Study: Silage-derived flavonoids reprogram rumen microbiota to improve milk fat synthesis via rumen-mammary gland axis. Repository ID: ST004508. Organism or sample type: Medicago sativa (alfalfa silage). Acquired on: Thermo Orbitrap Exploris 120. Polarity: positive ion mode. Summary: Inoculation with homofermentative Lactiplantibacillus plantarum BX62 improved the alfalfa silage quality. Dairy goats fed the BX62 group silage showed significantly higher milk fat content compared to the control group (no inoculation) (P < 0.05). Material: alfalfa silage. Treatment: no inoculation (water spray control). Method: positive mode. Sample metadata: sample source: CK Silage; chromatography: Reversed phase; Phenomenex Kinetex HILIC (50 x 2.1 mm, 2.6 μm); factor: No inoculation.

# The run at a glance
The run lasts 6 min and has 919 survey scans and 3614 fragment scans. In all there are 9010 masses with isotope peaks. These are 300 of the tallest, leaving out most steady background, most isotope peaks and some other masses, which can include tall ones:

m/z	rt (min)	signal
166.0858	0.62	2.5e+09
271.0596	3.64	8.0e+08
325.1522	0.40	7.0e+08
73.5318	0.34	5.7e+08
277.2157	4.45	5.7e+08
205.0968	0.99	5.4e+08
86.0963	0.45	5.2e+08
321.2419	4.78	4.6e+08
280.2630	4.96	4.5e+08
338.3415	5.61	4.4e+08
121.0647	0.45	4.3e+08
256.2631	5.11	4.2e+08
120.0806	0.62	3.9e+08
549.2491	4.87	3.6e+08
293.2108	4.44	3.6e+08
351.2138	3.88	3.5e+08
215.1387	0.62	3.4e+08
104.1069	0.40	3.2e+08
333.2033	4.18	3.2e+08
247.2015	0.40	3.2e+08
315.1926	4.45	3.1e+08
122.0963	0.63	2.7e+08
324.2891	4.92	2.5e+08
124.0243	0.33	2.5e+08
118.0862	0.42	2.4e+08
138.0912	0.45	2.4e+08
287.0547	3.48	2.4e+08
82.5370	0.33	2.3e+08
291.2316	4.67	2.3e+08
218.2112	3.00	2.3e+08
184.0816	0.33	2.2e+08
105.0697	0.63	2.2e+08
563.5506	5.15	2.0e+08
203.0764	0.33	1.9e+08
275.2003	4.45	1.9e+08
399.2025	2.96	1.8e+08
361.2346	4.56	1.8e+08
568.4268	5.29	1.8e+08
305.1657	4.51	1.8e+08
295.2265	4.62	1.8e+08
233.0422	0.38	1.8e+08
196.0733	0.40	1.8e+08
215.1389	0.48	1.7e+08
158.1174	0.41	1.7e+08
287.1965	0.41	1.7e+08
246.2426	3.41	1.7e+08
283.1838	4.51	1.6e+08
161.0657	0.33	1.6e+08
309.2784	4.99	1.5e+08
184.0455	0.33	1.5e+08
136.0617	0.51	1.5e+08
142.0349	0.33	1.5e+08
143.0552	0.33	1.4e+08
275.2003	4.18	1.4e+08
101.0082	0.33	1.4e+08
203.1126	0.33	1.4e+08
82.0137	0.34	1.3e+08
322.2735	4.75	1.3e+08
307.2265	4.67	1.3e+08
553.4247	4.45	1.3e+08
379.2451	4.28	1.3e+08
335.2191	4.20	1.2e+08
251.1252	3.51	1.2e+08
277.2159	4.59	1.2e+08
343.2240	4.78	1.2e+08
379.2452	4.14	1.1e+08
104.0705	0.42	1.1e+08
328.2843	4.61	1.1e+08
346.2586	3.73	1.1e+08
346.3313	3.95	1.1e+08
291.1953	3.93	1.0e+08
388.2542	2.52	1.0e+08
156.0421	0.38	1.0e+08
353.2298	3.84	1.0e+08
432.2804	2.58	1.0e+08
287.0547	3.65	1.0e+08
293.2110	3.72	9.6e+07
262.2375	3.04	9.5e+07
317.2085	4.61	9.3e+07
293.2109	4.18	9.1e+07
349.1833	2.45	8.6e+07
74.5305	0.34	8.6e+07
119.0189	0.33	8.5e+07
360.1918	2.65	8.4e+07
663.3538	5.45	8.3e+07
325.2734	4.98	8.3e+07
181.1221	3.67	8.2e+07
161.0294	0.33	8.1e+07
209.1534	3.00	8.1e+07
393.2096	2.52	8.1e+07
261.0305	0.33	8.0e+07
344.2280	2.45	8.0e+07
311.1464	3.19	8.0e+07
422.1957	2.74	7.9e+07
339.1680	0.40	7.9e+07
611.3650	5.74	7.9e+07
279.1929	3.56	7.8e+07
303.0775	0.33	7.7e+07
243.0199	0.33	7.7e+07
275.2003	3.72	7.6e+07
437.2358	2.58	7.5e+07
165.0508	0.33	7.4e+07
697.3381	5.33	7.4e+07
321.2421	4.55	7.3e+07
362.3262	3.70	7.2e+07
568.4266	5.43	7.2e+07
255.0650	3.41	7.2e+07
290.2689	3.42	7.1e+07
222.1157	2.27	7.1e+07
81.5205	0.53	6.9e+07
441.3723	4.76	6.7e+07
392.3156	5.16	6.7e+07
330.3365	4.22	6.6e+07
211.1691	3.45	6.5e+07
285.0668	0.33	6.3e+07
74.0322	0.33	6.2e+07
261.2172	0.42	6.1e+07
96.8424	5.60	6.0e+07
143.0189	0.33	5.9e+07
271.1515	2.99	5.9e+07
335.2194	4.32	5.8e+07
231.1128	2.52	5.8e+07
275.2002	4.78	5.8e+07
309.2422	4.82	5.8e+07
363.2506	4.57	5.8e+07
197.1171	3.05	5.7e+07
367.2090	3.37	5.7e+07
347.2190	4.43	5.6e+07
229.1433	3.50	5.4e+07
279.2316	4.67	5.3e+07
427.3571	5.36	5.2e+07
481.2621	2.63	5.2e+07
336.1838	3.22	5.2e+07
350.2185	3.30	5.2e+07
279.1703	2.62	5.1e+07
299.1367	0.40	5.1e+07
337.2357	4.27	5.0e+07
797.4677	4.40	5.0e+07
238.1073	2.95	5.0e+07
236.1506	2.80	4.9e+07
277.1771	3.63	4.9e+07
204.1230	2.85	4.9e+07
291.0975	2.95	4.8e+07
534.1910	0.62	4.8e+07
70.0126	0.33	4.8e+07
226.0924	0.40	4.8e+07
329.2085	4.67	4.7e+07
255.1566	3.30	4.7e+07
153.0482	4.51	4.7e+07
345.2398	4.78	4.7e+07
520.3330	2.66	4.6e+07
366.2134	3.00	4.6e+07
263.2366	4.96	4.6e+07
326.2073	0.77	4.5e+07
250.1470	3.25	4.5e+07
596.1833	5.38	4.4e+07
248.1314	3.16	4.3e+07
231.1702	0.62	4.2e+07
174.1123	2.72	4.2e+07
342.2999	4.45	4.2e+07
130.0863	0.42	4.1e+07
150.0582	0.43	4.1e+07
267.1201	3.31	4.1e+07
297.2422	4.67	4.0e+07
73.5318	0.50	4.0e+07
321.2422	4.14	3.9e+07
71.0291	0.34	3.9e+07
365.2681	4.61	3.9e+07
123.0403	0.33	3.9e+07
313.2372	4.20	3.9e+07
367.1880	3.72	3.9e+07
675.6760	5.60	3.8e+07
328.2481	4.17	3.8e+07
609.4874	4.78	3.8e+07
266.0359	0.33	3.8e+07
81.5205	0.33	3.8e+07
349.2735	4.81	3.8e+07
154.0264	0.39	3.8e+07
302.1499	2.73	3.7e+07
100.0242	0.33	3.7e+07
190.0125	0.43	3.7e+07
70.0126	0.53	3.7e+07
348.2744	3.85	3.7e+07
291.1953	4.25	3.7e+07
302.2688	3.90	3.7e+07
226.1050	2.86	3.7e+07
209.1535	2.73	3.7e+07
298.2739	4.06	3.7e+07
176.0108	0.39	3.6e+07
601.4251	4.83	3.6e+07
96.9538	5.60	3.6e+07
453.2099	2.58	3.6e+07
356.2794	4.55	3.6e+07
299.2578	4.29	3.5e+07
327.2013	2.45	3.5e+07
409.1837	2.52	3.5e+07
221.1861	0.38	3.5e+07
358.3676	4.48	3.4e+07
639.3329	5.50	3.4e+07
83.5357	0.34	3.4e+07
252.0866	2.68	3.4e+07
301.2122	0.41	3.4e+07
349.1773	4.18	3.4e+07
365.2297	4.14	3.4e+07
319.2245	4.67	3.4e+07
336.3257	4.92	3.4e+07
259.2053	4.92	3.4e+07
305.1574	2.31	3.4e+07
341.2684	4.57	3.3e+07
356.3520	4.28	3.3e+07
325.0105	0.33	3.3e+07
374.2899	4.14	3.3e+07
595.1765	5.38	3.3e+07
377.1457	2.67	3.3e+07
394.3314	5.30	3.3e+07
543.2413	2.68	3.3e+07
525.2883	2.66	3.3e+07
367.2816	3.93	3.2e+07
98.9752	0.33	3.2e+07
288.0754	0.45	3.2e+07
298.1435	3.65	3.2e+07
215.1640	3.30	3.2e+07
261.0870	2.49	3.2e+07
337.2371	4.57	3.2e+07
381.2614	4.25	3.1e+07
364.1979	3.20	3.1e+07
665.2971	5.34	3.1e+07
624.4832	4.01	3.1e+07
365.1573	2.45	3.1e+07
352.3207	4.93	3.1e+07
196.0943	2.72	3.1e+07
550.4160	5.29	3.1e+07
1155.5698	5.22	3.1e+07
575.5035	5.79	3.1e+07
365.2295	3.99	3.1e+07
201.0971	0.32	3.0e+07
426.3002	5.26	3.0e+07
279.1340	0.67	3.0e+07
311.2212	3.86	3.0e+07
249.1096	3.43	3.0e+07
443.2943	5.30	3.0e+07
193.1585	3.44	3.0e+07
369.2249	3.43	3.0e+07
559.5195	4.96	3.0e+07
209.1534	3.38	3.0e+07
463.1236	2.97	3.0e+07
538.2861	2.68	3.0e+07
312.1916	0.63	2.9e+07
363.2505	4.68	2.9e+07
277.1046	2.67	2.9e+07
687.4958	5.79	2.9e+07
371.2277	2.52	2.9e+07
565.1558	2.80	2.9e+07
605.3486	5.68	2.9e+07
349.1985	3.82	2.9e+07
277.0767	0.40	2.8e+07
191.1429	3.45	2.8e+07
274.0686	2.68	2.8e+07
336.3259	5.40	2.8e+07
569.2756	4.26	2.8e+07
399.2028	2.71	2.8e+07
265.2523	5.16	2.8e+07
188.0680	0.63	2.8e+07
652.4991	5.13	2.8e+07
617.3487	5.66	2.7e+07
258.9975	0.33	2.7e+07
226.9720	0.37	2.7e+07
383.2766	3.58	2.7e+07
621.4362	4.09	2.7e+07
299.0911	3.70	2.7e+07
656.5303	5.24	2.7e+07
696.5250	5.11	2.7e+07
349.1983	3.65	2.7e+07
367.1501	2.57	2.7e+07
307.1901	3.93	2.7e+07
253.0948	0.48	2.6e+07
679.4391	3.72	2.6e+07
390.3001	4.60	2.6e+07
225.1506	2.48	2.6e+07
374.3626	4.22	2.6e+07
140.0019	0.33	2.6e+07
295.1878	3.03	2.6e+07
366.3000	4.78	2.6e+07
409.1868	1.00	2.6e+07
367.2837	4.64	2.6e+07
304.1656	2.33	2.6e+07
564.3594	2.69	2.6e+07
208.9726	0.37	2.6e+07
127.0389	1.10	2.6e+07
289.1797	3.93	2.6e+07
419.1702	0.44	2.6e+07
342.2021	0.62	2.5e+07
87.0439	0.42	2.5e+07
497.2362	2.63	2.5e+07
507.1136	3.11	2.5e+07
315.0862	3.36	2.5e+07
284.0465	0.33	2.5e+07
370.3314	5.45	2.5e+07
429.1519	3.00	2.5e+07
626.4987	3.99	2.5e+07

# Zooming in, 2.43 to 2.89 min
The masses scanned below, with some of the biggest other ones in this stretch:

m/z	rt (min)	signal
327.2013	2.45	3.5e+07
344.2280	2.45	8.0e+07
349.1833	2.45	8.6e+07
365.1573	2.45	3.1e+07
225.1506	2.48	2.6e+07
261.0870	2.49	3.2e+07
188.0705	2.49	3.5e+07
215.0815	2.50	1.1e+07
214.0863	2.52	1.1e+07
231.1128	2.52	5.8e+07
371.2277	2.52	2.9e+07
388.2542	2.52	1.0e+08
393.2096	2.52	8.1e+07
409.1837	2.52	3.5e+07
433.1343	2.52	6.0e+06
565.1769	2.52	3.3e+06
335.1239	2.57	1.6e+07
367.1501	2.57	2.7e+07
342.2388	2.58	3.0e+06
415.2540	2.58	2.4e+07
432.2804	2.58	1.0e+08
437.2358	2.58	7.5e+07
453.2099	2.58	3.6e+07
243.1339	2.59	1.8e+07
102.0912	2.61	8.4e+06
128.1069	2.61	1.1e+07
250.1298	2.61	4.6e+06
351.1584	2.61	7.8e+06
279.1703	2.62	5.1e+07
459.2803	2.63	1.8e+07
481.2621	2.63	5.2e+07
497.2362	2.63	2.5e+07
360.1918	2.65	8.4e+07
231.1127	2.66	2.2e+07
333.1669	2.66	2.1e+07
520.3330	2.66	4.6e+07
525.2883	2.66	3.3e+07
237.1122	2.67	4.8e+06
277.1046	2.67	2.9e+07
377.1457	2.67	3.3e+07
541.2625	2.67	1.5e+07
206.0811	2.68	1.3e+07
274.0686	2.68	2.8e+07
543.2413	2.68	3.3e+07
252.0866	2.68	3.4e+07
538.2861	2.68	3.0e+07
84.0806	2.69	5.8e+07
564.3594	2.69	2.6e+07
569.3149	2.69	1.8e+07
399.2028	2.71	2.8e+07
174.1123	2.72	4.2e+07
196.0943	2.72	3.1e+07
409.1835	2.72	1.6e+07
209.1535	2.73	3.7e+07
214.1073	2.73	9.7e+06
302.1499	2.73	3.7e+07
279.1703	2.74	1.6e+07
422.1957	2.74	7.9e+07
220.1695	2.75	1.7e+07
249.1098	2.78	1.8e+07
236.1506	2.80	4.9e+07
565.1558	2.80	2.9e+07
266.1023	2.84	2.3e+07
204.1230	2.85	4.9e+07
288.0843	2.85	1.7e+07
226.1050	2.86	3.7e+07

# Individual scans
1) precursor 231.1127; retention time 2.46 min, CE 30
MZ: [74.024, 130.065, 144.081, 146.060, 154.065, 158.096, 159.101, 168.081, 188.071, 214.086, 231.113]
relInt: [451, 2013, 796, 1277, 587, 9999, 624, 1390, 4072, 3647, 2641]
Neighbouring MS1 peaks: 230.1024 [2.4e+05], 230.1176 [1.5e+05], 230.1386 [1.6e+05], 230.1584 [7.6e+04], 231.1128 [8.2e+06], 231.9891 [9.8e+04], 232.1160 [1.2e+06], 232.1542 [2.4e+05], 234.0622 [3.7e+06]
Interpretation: C13H14N2O2, seen as [M+H]+. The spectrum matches Tetrahydroharman-3-carboxylic acid, CC1NC(C(=O)O)Cc2c1[nH]c1ccccc21 (MSI level 2). Stereochemistry is not determined.
Peak assignments:
- 231.113 C13H15N2O2+ (precursor)
- 214.086 C13H12NO2+ (loss of NH3)
- 188.071 C11H10NO2+ (loss of C2H5N)
- 168.081 C12H10N+ (loss of CH5NO2)
- 158.096 C11H12N+ (loss of C2H3NO2)
- 154.065 C11H8N+ (loss of C2H7NO2)
- 146.060 C9H8NO+ (loss of C4H7NO)
- 144.081 C10H10N+ (loss of C3H5NO2)
- 130.065 C9H8N+ indolylmethyl (quinolinium)
- 74.024 C2H4NO2+

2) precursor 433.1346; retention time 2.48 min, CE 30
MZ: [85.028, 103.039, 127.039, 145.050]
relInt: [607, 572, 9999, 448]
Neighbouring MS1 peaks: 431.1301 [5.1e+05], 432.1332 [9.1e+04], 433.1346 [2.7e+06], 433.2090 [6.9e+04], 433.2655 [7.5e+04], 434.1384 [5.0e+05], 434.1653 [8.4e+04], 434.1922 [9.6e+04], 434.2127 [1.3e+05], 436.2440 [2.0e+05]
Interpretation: Ion C18H25O12+, likely [M+H]+ of C18H24O12; structure open.
Peak assignments:
- 145.050 C6H9O4+
- 127.039 C6H7O3+
- 103.039 C4H7O3+
- 85.028 C4H5O2+

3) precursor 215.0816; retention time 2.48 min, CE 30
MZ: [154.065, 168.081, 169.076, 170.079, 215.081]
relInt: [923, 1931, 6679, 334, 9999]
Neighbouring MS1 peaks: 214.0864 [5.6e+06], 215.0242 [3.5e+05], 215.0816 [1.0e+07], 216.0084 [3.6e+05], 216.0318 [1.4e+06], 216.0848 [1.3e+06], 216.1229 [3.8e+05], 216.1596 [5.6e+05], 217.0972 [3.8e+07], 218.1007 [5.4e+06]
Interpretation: Ion C12H11N2O2+, likely [M+H]+ of C12H10N2O2; structure open.
Chance of each structure for C12H10N2O2 [M+H]+:
- 49% 4,9-dihydro-3H-pyrido[3,4-b]indole-3-carboxylic acid, O=C(O)C1Cc2c([nH]c3ccccc23)C=N1
- 51% other
Peak assignments:
- 215.081 C12H11N2O2+ (precursor)
- 169.076 C11H9N2+ (loss of CH2O2)
- 154.065 C11H8N+ (loss of CH3NO2)

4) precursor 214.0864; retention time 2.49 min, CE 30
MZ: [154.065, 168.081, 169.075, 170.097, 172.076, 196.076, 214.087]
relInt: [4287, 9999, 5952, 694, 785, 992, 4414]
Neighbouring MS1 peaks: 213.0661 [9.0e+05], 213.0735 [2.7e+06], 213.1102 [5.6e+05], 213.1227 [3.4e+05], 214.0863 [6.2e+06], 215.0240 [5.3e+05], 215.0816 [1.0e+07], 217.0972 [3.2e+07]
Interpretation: Comes out with scan 1, and the two masses fit one molecule, C13H14N2O2, as [M+H]+ there and [M+H-NH3]+ here. So this ion is probably C13H12NO2+.
Peak assignments:
- 214.087 C13H12NO2+ (precursor)
- 196.076 C13H10NO+ (loss of H2O)
- 172.076 C11H10NO+ (loss of C2H2O)
- 170.097 C12H12N+ (loss of CO2)
- 168.081 C12H10N+ (loss of CH2O2)
- 154.065 C11H8N+ (loss of C2H4O2)

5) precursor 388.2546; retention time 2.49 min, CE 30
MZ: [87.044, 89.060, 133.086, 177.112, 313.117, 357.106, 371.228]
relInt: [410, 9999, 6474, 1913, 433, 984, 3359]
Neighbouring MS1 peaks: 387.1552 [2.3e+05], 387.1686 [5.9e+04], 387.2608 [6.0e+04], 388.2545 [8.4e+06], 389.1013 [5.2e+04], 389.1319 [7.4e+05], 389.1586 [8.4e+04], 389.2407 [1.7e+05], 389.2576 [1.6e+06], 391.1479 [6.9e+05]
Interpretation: Best structure, with high confidence: Octaethylene glycol, OCCOCCOCCOCCOCCOCCOCCOCCO (C16H34O9, [M+NH4]+).
Chance of each structure for C16H34O9 [M+NH4]+:
- 90% Octaethylene glycol, OCCOCCOCCOCCOCCOCCOCCOCCO
- 10% other
Peak assignments:
- 371.228 C16H35O9+ (loss of NH3)
- 177.112 C8H17O4+ from *CCOCCOCCOCCO
- 133.086 C6H13O3+ from *CCOCCOCCO
- 89.060 C4H9O2+ from *CCOCCO
- 87.044 C4H7O2+

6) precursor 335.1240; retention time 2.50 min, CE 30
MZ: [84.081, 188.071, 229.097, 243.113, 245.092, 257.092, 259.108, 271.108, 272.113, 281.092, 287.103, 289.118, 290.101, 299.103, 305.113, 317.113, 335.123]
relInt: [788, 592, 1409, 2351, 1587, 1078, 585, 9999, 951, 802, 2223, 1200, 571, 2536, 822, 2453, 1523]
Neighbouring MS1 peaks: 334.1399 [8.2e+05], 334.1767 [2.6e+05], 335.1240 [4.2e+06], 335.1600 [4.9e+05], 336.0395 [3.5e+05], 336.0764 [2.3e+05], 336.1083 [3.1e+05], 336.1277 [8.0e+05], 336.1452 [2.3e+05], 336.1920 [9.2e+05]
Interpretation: Ion formula C16H19N2O6+; adduct and structure open.
Peak assignments:
- 335.123 C16H19N2O6+ (precursor)
- 317.113 C16H17N2O5+ (loss of H2O)
- 305.113 C15H17N2O5+ (loss of CH2O)
- 299.103 C16H15N2O4+ (loss of 2 H2O)
- 289.118 C15H17N2O4+ (loss of CH2O2)
- 287.103 C15H15N2O4+ (loss of CH4O2)
- 281.092 C16H13N2O3+ (loss of 3 H2O)
- 271.108 C15H15N2O3+ (loss of CH2O2 + H2O)
- 259.108 C14H15N2O3+ (loss of C2H4O3)
- 257.092 C14H13N2O3+ (loss of C2H6O3)
- 245.092 C13H13N2O3+ (loss of C3H6O3)
- 243.113 C14H15N2O2+ (loss of C2H4O4)
- 229.097 C13H13N2O2+
- 188.071 C11H10NO2+
- 84.081 C5H10N+

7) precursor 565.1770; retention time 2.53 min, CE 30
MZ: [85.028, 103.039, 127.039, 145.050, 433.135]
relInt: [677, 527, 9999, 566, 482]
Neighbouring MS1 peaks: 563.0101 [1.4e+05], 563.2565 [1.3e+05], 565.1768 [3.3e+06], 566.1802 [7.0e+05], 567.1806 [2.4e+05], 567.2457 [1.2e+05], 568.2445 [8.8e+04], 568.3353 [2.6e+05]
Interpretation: Ion C23H33O16+, likely [M+H]+ of C23H32O16; structure open.
Chance of each structure for C23H32O16 [M+H]+:
- 44% Cc1occc(=O)c1OC1OC(COC(=O)CC(C)(O)CC(=O)O)C(O)C(O)C1OC1OCC(O)(CO)C1O
- 56% other
Peak assignments:
- 433.135 C18H25O12+
- 145.050 C6H9O4+
- 127.039 C6H7O3+
- 103.039 C4H7O3+
- 85.028 C4H5O2+

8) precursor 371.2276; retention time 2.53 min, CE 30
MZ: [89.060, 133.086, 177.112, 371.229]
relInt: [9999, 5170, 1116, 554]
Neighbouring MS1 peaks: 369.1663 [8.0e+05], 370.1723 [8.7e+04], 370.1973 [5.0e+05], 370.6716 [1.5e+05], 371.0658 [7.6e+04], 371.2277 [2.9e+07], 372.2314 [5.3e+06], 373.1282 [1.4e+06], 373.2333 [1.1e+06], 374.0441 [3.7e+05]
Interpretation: Comes out with scan 5, and together they fit one molecule, C16H34O9, as [M+NH4]+ there and [M+H]+ here. The ion is then C16H35O9+.
Peak assignments:
- 371.229 C16H35O9+ (precursor)
- 177.112 C8H17O4+
- 133.086 C6H13O3+
- 89.060 C4H9O2+

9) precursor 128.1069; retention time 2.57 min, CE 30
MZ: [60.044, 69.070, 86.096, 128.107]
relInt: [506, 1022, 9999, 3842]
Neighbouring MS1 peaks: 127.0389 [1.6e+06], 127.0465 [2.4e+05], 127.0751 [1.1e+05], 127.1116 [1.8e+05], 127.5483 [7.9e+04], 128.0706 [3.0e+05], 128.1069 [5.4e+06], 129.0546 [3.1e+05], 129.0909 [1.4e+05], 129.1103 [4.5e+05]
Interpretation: Ion formula C7H14NO+; adduct and structure open.
Peak assignments:
- 128.107 C7H14NO+ (precursor)
- 86.096 C5H12N+ (loss of C2H2O)
- 69.070 C5H9+ (loss of C2H5NO)
- 60.044 C2H6NO+ (loss of C5H8)

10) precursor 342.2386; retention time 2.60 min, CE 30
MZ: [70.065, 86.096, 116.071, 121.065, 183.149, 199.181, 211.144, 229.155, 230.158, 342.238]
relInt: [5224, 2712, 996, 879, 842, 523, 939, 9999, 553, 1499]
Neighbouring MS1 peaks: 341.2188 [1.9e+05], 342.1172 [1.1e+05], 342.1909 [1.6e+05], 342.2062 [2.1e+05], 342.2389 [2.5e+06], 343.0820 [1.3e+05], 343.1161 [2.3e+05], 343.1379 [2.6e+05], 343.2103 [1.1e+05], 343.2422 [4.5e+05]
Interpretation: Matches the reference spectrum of diprotin A. Formula C17H31N3O4, ion [M+H]+, structure CCC(C)C(N)C(=O)N1CCCC1C(=O)NC(C(=O)O)C(C)CC. Isomers are not excluded.
Peak assignments:
- 342.238 C17H32N3O4+ (precursor)
- 229.155 C11H21N2O3+
- 211.144 C11H19N2O2+
- 183.149 C10H19N2O+
- 116.071 C5H10NO2+
- 86.096 C5H12N+
- 70.065 C4H8N+

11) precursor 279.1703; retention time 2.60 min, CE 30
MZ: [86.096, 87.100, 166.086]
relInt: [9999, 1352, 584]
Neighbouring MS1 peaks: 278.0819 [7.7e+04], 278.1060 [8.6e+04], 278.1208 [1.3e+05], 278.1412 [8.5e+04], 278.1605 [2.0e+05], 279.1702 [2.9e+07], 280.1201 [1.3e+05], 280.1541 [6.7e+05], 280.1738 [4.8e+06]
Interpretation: H-Leu-Phe-OH, C15H22N2O3, [M+H]+, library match (level 2). SMILES CC(C)CC(N)C(=O)NC(Cc1ccccc1)C(=O)O Isomers are not excluded.
Peak assignments:
- 166.086 C9H12NO2+
- 86.096 C5H12N+

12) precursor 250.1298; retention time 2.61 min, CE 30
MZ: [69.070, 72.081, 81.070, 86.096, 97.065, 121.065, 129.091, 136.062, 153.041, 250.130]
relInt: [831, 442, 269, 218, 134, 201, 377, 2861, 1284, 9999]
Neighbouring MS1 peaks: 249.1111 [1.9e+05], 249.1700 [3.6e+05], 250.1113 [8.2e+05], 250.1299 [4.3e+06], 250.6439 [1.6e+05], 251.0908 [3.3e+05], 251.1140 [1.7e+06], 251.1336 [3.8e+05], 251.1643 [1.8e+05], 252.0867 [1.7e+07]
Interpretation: Ion formula probably C11H16N5O2+.
Peak assignments:
- 250.130 C11H16N5O2+ (precursor)
- 153.041 C5H5N4O2+ (loss of C6H11N)
- 136.062 C5H6N5+
- 129.091 C7H13O2+
- 121.065 C8H9O+
- 97.065 C6H9O+
- 86.096 C5H12N+
- 81.070 C6H9+
- 72.081 C4H10N+
- 69.070 C5H9+

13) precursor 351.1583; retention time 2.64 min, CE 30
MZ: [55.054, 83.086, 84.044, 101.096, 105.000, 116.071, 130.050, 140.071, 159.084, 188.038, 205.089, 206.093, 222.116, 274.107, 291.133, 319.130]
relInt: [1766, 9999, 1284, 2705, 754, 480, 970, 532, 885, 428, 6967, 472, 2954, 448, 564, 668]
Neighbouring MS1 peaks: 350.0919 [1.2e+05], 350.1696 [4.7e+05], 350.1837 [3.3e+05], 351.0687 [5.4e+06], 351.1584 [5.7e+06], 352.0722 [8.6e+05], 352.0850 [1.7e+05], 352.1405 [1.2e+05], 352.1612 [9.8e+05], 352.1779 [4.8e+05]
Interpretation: Ion C14H27N2O6S+, likely [M+H]+ of C14H26N2O6S; structure open. Class: Carboxylic acids and derivatives.
Peak assignments:
- 222.116 C9H20NO3S+
- 205.089 C9H17O3S+
- 188.038 C7H10NO3S+
- 159.084 C8H15OS+
- 140.071 C7H10NO2+
- 130.050 C5H8NO3+
- 116.071 C5H10NO2+
- 105.000 C3H5O2S+
- 101.096 C6H13O+
- 84.044 C4H6NO+
- 83.086 C6H11+
- 55.054 C4H7+

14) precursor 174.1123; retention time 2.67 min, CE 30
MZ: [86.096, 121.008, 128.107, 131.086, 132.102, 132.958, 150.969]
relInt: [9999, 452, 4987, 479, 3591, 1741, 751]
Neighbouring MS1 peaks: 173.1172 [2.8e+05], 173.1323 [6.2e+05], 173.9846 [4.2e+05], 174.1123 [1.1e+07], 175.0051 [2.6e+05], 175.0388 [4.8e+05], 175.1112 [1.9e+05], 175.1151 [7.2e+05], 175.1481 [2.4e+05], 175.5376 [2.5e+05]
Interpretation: C8H15NO3, seen as [M+H]+. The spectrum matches N-acetyl-l-leucine, O=C(O)C(CC(C)C)NC(C)=O (MSI level 2). Alternative with the same formula: N-Acetyl-D-allo-isoleucine (CCC(C)C(NC(C)=O)C(=O)O).
Peak assignments:
- 132.102 C6H14NO2+ (loss of C2H2O)
- 128.107 C7H14NO+ (loss of CH2O2)
- 86.096 C5H12N+ (loss of C3H4O3)

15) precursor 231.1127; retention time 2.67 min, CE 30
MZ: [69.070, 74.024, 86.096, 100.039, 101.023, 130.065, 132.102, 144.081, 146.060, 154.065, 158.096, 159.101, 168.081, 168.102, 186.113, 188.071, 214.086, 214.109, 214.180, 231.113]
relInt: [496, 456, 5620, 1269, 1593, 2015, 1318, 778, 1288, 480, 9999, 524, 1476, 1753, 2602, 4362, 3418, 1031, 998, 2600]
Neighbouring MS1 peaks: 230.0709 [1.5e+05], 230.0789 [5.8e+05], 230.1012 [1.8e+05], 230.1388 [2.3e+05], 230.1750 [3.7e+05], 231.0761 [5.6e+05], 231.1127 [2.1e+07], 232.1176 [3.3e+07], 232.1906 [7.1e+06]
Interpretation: Formula C13H14N2O2, ion [M+H]+. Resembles Tetrahydroharman-3-carboxylic acid (CC1NC(C(=O)O)Cc2c1[nH]c1ccccc21) but not peak for peak; possibly an isomer.
Peak assignments:
- 231.113 C13H15N2O2+ (precursor)
- 214.086 C13H12NO2+ (loss of NH3)
- 188.071 C11H10NO2+ (loss of C2H5N)
- 168.081 C12H10N+ (loss of CH5NO2)
- 158.096 C11H12N+ (loss of C2H3NO2)
- 154.065 C11H8N+ (loss of C2H7NO2)
- 146.060 C9H8NO+ (loss of C4H7NO)
- 144.081 C10H10N+ (loss of C3H5NO2)
- 130.065 C9H8N+
- 74.024 C2H4NO2+

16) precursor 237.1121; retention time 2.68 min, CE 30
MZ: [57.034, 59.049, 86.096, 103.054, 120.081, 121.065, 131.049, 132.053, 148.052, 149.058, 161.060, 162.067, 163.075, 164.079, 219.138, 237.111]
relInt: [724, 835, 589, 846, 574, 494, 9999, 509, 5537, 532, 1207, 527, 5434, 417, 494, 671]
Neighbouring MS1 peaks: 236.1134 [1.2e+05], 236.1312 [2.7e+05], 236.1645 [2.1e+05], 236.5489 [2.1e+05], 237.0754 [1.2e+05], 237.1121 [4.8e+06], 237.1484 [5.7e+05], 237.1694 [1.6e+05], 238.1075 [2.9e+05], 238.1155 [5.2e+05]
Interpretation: Ion formula C13H17O4+; adduct and structure open.
Peak assignments:
- 237.111 C13H17O4+ (precursor)
- 163.075 C10H11O2+ (loss of C3H6O2)
- 161.060 C10H9O2+ (loss of C3H8O2)
- 148.052 C9H8O2+•
- 131.049 C9H7O+
- 121.065 C8H9O+
- 103.054 C8H7+
- 59.049 C3H7O+
- 57.034 C3H5O+

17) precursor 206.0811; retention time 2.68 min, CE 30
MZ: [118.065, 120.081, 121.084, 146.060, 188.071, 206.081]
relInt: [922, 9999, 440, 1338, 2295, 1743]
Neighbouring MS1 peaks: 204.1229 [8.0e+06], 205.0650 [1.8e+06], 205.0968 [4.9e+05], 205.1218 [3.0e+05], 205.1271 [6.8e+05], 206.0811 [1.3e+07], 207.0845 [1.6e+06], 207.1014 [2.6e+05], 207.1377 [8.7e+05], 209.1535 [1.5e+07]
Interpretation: Ion formula C11H12NO3+; adduct and structure open. Possibly formed in the source.
Peak assignments:
- 206.081 C11H12NO3+ (precursor)
- 188.071 C11H10NO2+ (loss of H2O)
- 146.060 C9H8NO+ (loss of C2H4O2)
- 120.081 C8H10N+ (loss of C3H2O3)
- 118.065 C8H8N+ (loss of C3H4O3)

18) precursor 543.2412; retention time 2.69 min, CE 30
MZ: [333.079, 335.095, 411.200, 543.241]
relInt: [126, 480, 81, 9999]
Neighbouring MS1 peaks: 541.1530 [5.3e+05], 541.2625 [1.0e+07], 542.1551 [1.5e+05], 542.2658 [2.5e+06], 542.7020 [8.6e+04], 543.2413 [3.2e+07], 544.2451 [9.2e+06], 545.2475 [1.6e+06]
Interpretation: Ion C24H40NaO12+, likely [M+Na]+ of C24H40O12; structure open.
Peak assignments:
- 543.241 C24H40NaO12+ (precursor)
- 411.200 C19H32NaO8+
- 335.095 C11H20NaO10+
- 333.079 C11H18NaO10+

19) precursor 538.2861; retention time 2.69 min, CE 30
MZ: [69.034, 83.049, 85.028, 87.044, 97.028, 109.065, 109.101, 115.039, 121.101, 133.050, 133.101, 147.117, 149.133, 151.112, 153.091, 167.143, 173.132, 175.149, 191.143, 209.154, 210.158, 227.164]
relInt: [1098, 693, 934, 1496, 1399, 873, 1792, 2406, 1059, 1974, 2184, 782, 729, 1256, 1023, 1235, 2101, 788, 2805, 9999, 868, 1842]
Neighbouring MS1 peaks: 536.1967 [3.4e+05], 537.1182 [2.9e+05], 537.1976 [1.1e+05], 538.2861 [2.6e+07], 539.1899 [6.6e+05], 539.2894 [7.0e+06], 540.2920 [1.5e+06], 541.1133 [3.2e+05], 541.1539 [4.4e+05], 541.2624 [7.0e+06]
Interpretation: Appears at about the same time as scan 18, and the two masses fit one molecule, C24H40O12, as [M+Na]+ there and [M+NH4]+ here. The ion is then C24H44NO12+.
Peak assignments:
- 227.164 C13H23O3+
- 209.154 C13H21O2+
- 191.143 C13H19O+
- 175.149 C13H19+
- 173.132 C13H17+
- 167.143 C11H19O+
- 153.091 C9H13O2+
- 151.112 C10H15O+
- 149.133 C11H17+
- 147.117 C11H15+
- 133.101 C10H13+
- 133.050 C5H9O4+
- 121.101 C9H13+
- 115.039 C5H7O3+
- 109.101 C8H13+
- 109.065 C7H9O+
- 97.028 C5H5O2+
- 87.044 C4H7O2+
- 85.028 C4H5O2+
- 83.049 C5H7O+
- 69.034 C4H5O+

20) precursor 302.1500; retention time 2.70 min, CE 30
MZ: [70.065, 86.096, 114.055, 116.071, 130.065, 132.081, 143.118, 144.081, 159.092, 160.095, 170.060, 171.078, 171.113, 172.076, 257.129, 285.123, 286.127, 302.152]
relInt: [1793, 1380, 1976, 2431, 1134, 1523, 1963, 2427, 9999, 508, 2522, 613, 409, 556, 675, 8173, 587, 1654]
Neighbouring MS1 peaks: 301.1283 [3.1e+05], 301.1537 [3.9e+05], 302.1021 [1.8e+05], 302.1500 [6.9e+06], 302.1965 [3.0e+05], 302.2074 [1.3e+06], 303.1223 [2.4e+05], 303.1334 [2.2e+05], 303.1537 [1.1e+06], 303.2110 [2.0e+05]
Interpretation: C16H19N3O3, [M+H]+: trp-pro or an isomer (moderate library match). NC(Cc1c[nH]c2ccccc12)C(=O)N1CCCC1C(=O)O.
Peak assignments:
- 302.152 C16H20N3O3+ (precursor)
- 285.123 C16H17N2O3+ (loss of NH3)
- 257.129 C15H17N2O2+ (loss of CH3NO)
- 170.060 C11H8NO+
- 159.092 C10H11N2+
- 144.081 C10H10N+
- 132.081 C9H10N+

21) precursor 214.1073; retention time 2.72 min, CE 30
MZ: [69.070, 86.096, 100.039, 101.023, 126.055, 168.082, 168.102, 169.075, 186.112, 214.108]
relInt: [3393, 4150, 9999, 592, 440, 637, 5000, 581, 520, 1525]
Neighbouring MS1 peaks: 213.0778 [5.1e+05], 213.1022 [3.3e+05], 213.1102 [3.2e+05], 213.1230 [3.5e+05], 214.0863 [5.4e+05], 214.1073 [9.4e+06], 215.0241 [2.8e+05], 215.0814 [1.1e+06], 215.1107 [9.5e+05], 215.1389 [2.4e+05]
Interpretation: Ion formula C10H16NO4+; adduct and structure open. Class: Carboxylic acids and derivatives.
Peak assignments:
- 214.108 C10H16NO4+ (precursor)
- 186.112 C9H16NO3+ (loss of CO)
- 168.102 C9H14NO2+ (loss of CH2O2)
- 126.055 C6H8NO2+ (loss of C4H8O2)
- 101.023 C4H5O3+
- 100.039 C4H6NO2+
- 86.096 C5H12N+
- 69.070 C5H9+

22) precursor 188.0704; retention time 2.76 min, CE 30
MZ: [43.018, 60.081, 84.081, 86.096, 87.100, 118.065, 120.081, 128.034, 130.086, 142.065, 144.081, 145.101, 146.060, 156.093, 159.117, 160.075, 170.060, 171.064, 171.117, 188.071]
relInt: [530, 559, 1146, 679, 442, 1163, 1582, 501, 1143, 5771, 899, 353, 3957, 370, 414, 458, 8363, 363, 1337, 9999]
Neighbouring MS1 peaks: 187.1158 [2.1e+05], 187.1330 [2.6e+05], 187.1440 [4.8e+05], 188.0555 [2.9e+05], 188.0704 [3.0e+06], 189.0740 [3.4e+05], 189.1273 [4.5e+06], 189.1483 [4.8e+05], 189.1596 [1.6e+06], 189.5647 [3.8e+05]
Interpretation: Ion formula C11H10NO2+; adduct and structure open. Possibly formed in the source.
Peak assignments:
- 188.071 C11H10NO2+ (precursor)
- 170.060 C11H8NO+ (loss of H2O)
- 160.075 C10H10NO+ (loss of CO)
- 146.060 C9H8NO+ (loss of C2H2O)
- 144.081 C10H10N+ (loss of CO2)
- 142.065 C10H8N+ (loss of CH2O2)
- 118.065 C8H8N+ (loss of C3H2O2)
- 43.018 C2H3O+

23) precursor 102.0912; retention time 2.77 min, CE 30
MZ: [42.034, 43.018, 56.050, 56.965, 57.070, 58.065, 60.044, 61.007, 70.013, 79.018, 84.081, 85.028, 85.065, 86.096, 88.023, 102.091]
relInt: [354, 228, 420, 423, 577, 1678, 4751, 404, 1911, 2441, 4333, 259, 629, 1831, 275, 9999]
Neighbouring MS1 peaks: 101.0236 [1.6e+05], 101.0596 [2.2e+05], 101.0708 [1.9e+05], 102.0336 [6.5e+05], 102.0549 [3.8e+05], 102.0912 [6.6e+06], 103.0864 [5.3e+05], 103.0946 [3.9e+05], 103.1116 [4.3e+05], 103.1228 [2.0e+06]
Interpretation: Ion formula C5H12NO+; adduct and structure open.
Peak assignments:
- 102.091 C5H12NO+ (precursor)
- 85.065 C5H9O+ (loss of NH3)
- 84.081 C5H10N+ (loss of H2O)
- 60.044 C2H6NO+ (loss of C3H6)
- 58.065 C3H8N+ (loss of C2H4O)
- 57.070 C4H9+ (loss of CH3NO)
- 56.050 C3H6N+ (loss of C2H6O)
- 43.018 C2H3O+ (loss of C3H9N)
- 42.034 C2H4N+ (loss of C3H8O)

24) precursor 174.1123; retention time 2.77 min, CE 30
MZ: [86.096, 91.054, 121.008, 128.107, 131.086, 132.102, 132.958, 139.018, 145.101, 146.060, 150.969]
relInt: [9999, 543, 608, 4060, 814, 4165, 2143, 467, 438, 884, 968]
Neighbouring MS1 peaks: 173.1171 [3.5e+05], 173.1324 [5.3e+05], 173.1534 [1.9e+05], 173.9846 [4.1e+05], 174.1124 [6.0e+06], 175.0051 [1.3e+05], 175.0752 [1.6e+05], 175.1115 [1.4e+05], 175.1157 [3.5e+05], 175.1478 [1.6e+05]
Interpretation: Ion C8H16NO3+, likely [M+H]+ of C8H15NO3; structure open.
Chance of each structure for C8H15NO3 [M+H]+:
- 23% N-acetyl-l-leucine, CC(=O)NC(CC(C)C)C(=O)O
- 12% N-Acetyl-allo-isoleucine, CCC(C)C(NC(C)=O)C(=O)O
- 10% N-acetyl-d-norleucine, CCCCC(NC(C)=O)C(=O)O
- 55% other
Peak assignments:
- 132.102 C6H14NO2+ (loss of C2H2O)
- 128.107 C7H14NO+ (loss of CH2O2)
- 91.054 C7H7+
- 86.096 C5H12N+ (loss of C3H4O3)

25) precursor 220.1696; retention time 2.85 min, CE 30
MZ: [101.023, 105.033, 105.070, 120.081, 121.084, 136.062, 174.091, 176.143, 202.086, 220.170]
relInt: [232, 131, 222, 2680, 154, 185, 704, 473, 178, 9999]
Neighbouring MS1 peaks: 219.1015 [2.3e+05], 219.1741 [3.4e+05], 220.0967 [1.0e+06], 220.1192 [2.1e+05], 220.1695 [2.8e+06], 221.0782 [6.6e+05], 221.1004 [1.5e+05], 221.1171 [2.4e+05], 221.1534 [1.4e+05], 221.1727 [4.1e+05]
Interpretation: Ion formula C14H22NO+; adduct and structure open.
Peak assignments:
- 220.170 C14H22NO+ (precursor)
- 176.143 C12H18N+ (loss of C2H4O)
- 120.081 C8H10N+
- 105.070 C8H9+
- 105.033 C7H5O+

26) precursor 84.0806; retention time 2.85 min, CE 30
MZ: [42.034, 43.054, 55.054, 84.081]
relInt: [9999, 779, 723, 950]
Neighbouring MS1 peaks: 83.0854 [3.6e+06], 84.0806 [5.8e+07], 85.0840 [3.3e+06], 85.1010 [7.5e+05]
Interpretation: Ion formula C5H10N+; adduct and structure open.
Peak assignments:
- 84.081 C5H10N+ (precursor)
- 55.054 C4H7+ (loss of CH3N)
- 43.054 C3H7+ (loss of C2H3N)
- 42.034 C2H4N+ (loss of C3H6)

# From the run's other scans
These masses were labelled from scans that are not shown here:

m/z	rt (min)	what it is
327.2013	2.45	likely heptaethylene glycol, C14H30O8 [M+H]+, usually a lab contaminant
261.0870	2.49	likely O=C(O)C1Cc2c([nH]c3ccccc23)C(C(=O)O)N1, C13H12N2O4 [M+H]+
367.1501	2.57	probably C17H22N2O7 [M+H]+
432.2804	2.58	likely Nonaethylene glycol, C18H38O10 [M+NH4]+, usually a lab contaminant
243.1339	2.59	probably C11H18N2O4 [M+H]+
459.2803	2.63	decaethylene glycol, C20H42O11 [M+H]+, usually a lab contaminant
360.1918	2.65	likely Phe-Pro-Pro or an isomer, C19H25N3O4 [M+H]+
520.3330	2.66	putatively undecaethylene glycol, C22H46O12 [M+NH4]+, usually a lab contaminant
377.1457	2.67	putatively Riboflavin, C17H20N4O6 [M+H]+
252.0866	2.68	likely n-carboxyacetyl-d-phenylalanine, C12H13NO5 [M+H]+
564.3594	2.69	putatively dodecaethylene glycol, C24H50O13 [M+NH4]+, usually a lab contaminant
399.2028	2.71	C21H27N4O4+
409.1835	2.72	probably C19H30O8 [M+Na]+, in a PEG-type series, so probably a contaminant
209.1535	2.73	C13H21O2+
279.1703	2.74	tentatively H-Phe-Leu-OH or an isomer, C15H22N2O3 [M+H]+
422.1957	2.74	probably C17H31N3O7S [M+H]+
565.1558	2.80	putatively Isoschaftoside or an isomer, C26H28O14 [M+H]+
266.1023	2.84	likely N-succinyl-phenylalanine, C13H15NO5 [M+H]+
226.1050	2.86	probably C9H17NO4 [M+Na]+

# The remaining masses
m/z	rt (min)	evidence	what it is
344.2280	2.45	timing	probably [M+NH4]+ of the molecule that gives 327.2013 (likely heptaethylene glycol), usually a lab contaminant
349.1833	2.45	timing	probably [M+Na]+ of the molecule that gives 327.2013 (likely heptaethylene glycol), usually a lab contaminant
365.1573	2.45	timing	probably [M+K]+ of the molecule that gives 327.2013 (likely heptaethylene glycol), usually a lab contaminant
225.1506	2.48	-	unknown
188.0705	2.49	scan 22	C11H10NO2+
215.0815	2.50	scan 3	probably C12H10N2O2 [M+H]+
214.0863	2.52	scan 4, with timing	probably [M+H-NH3]+ of the molecule that gives 231.1128 (putatively Tetrahydroharman-3-carboxylic acid)
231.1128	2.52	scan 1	putatively Tetrahydroharman-3-carboxylic acid, C13H14N2O2 [M+H]+
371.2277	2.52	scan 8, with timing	probably [M+H]+ of the molecule that gives 388.2542 (Octaethylene glycol), usually a lab contaminant
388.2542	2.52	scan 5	Octaethylene glycol, C16H34O9 [M+NH4]+, usually a lab contaminant
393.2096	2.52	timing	probably [M+Na]+ of the molecule that gives 388.2542 (Octaethylene glycol), usually a lab contaminant
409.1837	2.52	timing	probably [M+K]+ of the molecule that gives 388.2542 (Octaethylene glycol), usually a lab contaminant
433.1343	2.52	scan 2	probably C18H24O12 [M+H]+
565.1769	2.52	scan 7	probably C23H32O16 [M+H]+
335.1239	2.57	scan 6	C16H19N2O6+
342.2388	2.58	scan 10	putatively diprotin A or an isomer, C17H31N3O4 [M+H]+
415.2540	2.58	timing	probably [M+H]+ of the molecule that gives 432.2804 (likely Nonaethylene glycol), usually a lab contaminant
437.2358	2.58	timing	probably [M+Na]+ of the molecule that gives 432.2804 (likely Nonaethylene glycol), usually a lab contaminant
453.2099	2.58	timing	probably [M+K]+ of the molecule that gives 432.2804 (likely Nonaethylene glycol), usually a lab contaminant
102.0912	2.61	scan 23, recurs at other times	C5H12NO+ (perhaps background, or a peak's tail)
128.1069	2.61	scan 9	C7H14NO+
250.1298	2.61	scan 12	tentatively C11H16N5O2+
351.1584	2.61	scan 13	probably C14H26N2O6S [M+H]+
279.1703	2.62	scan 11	putatively H-Leu-Phe-OH or an isomer, C15H22N2O3 [M+H]+
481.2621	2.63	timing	probably [M+Na]+ of the molecule that gives 459.2803 (decaethylene glycol), usually a lab contaminant
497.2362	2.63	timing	probably [M+K]+ of the molecule that gives 459.2803 (decaethylene glycol), usually a lab contaminant
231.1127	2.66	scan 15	tentatively Tetrahydroharman-3-carboxylic acid or an isomer, C13H14N2O2 [M+H]+
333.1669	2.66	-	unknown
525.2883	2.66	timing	probably [M+Na]+ of the molecule that gives 520.3330 (putatively undecaethylene glycol), usually a lab contaminant
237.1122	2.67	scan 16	C13H17O4+
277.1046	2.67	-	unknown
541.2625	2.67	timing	probably [M+K]+ of the molecule that gives 520.3330 (putatively undecaethylene glycol), usually a lab contaminant
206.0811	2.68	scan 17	C11H12NO3+
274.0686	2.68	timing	probably [M+Na]+ of the molecule that gives 252.0866 (likely n-carboxyacetyl-d-phenylalanine)
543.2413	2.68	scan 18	probably C24H40O12 [M+Na]+
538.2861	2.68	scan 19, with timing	probably [M+NH4]+ of the molecule that gives 543.2413 (C24H40O12)
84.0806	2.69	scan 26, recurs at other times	C5H10N+ (perhaps background, or a peak's tail)
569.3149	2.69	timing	probably [M+Na]+ of the molecule that gives 564.3594 (putatively dodecaethylene glycol), usually a lab contaminant
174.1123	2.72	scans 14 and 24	putatively N-acetyl-l-leucine or an isomer, C8H15NO3 [M+H]+
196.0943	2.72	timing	probably [M+Na]+ of the molecule that gives 174.1123 (putatively N-acetyl-l-leucine or an isomer)
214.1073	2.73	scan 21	C10H16NO4+
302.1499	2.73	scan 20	tentatively trp-pro or an isomer, C16H19N3O3 [M+H]+
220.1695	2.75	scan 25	C14H22NO+
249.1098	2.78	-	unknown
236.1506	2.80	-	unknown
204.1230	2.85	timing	probably [M+H]+ of the molecule that gives 226.1050 (C9H17NO4)
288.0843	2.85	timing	probably [M+Na]+ of the molecule that gives 266.1023 (likely N-succinyl-phenylalanine)

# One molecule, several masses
- At 2.45 min, 4 masses probably come from one molecule, likely heptaethylene glycol (C14H30O8), usually a lab contaminant: 327.2013 [M+H]+, 349.1833 [M+Na]+, 344.2280 [M+NH4]+ and 365.1573 [M+K]+.
- At 2.52 min, 4 masses probably come from one molecule, Octaethylene glycol (C16H34O9), usually a lab contaminant: 388.2542 [M+NH4]+, 371.2277 [M+H]+, 393.2096 [M+Na]+ and 409.1837 [M+K]+.
- At 2.52 min, 2 masses probably come from one molecule, putatively Tetrahydroharman-3-carboxylic acid (C13H14N2O2): 231.1128 [M+H]+ and 214.0863 [M+H-NH3]+.
- At 2.58 min, 4 masses probably come from one molecule, likely Nonaethylene glycol (C18H38O10), usually a lab contaminant: 432.2804 [M+NH4]+, 415.2540 [M+H]+, 437.2358 [M+Na]+ and 453.2099 [M+K]+.
- At 2.63 min, 3 masses probably come from one molecule, decaethylene glycol (C20H42O11), usually a lab contaminant: 459.2803 [M+H]+, 481.2621 [M+Na]+ and 497.2362 [M+K]+.
- At 2.66 min, 3 masses probably come from one molecule, putatively undecaethylene glycol (C22H46O12), usually a lab contaminant: 520.3330 [M+NH4]+, 525.2883 [M+Na]+ and 541.2625 [M+K]+.
- At 2.68 min, 2 masses probably come from one molecule, C24H40O12: 543.2413 [M+Na]+ and 538.2861 [M+NH4]+.
- At 2.68 min, 2 masses probably come from one molecule, likely n-carboxyacetyl-d-phenylalanine (C12H13NO5): 252.0866 [M+H]+ and 274.0686 [M+Na]+.
- At 2.69 min, 2 masses probably come from one molecule, putatively dodecaethylene glycol (C24H50O13), usually a lab contaminant: 564.3594 [M+NH4]+ and 569.3149 [M+Na]+.
- At 2.72 min, 2 masses probably come from one molecule, putatively N-acetyl-l-leucine or an isomer (C8H15NO3): 174.1123 [M+H]+ and 196.0943 [M+Na]+.
- At 2.84 min, 2 masses probably come from one molecule, likely N-succinyl-phenylalanine (C13H15NO5): 266.1023 [M+H]+ and 288.0843 [M+Na]+.
- At 2.86 min, 2 masses probably come from one molecule, C9H17NO4: 226.1050 [M+Na]+ and 204.1230 [M+H]+.